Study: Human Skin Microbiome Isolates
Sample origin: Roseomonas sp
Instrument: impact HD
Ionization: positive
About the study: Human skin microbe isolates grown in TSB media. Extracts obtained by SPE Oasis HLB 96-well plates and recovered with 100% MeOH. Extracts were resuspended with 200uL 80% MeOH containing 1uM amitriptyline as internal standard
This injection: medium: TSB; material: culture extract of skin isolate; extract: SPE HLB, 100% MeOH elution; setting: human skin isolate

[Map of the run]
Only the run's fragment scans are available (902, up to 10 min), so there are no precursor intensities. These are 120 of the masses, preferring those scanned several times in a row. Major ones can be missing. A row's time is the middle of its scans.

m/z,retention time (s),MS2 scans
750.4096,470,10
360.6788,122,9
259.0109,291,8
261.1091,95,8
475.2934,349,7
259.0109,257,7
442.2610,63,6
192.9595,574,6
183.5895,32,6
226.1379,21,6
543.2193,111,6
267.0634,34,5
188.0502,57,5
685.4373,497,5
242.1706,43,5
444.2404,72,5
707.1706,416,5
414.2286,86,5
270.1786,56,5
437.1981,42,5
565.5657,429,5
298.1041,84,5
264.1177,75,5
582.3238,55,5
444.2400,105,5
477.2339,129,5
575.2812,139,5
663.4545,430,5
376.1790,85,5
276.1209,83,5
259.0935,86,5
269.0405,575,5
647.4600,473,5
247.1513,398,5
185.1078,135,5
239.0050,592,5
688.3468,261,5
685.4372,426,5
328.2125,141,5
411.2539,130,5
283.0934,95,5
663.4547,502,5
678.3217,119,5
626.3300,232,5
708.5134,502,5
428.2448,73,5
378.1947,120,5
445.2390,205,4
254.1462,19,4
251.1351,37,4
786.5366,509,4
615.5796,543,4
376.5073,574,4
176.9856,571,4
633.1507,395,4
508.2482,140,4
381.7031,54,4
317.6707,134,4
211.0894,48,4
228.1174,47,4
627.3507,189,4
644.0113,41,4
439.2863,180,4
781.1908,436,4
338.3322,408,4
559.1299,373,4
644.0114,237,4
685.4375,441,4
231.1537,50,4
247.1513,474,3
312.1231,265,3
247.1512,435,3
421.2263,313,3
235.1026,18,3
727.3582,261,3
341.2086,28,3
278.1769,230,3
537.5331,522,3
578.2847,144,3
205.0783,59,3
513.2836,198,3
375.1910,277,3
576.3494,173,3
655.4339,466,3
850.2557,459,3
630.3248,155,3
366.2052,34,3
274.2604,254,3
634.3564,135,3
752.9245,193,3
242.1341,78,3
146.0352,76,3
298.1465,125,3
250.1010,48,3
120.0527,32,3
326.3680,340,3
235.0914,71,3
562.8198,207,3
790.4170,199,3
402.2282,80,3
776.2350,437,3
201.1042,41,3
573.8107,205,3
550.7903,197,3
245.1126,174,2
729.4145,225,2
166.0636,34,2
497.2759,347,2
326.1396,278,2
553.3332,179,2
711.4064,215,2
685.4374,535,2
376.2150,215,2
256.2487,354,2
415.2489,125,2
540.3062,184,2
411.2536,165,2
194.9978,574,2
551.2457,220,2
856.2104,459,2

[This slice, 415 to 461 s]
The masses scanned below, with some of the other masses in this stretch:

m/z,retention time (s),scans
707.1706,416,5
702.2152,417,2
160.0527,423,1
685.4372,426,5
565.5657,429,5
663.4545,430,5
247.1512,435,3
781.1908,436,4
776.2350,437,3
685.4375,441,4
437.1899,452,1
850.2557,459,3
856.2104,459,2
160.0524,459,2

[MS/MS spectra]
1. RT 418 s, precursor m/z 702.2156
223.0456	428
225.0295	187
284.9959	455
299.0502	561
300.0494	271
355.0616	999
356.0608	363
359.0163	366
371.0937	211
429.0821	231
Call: Tentative formulas, best first: C32H36N3O15+, score 0.16. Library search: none.

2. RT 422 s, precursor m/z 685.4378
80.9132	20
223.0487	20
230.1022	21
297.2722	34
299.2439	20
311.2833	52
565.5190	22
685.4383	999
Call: Best ion formula, uncertain: C37H67O7P2+. This scan alone may not settle the call.

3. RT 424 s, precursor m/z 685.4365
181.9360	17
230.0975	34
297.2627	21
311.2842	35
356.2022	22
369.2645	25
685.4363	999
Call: Best ion formula, uncertain: C37H67O7P2+. This scan alone may not settle the call.

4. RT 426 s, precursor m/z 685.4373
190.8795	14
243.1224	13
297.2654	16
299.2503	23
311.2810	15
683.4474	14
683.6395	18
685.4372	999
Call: Best ion formula, uncertain: C37H67O7P2+. This scan alone may not settle the call.

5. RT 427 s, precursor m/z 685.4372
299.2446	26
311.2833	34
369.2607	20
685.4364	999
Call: Best ion formula, uncertain: C37H67O7P2+. This scan alone may not settle the call.

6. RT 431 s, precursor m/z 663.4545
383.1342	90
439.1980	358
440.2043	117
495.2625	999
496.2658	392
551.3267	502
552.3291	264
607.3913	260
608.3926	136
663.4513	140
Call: Losses from the precursor: C4H8 to 607.3913. The ion is C42H64O4P+. This scan alone may not settle the call.

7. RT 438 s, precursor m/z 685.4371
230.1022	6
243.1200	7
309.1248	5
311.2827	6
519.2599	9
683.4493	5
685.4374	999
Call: Best ion formula, uncertain: C37H67O7P2+. This scan alone may not settle the call.

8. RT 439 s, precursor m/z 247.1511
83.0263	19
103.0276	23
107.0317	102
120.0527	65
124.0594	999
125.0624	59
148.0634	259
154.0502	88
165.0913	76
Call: No formula scored well. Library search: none.

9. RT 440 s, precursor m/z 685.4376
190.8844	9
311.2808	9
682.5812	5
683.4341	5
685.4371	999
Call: Best ion formula, uncertain: C37H67O7P2+. This scan alone may not settle the call.

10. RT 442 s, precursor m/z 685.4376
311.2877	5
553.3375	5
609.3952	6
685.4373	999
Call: The ion is C42H63NaO4P+. Another ion of the same compound would help confirm this.

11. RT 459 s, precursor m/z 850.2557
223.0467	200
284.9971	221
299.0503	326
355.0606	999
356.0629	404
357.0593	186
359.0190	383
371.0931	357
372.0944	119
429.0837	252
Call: Best ion formula, uncertain: C42H44NO18+. Another ion of the same compound would help confirm this.

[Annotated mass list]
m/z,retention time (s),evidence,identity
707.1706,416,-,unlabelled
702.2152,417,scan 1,unlabelled
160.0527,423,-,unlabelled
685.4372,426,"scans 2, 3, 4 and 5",tentatively C37H67O7P2+
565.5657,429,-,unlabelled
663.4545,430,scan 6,probably C42H64O4P+
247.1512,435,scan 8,unlabelled
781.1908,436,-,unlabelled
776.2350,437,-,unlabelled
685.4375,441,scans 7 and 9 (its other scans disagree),tentatively C37H67O7P2+
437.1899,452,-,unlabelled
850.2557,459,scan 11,tentatively C42H44NO18+
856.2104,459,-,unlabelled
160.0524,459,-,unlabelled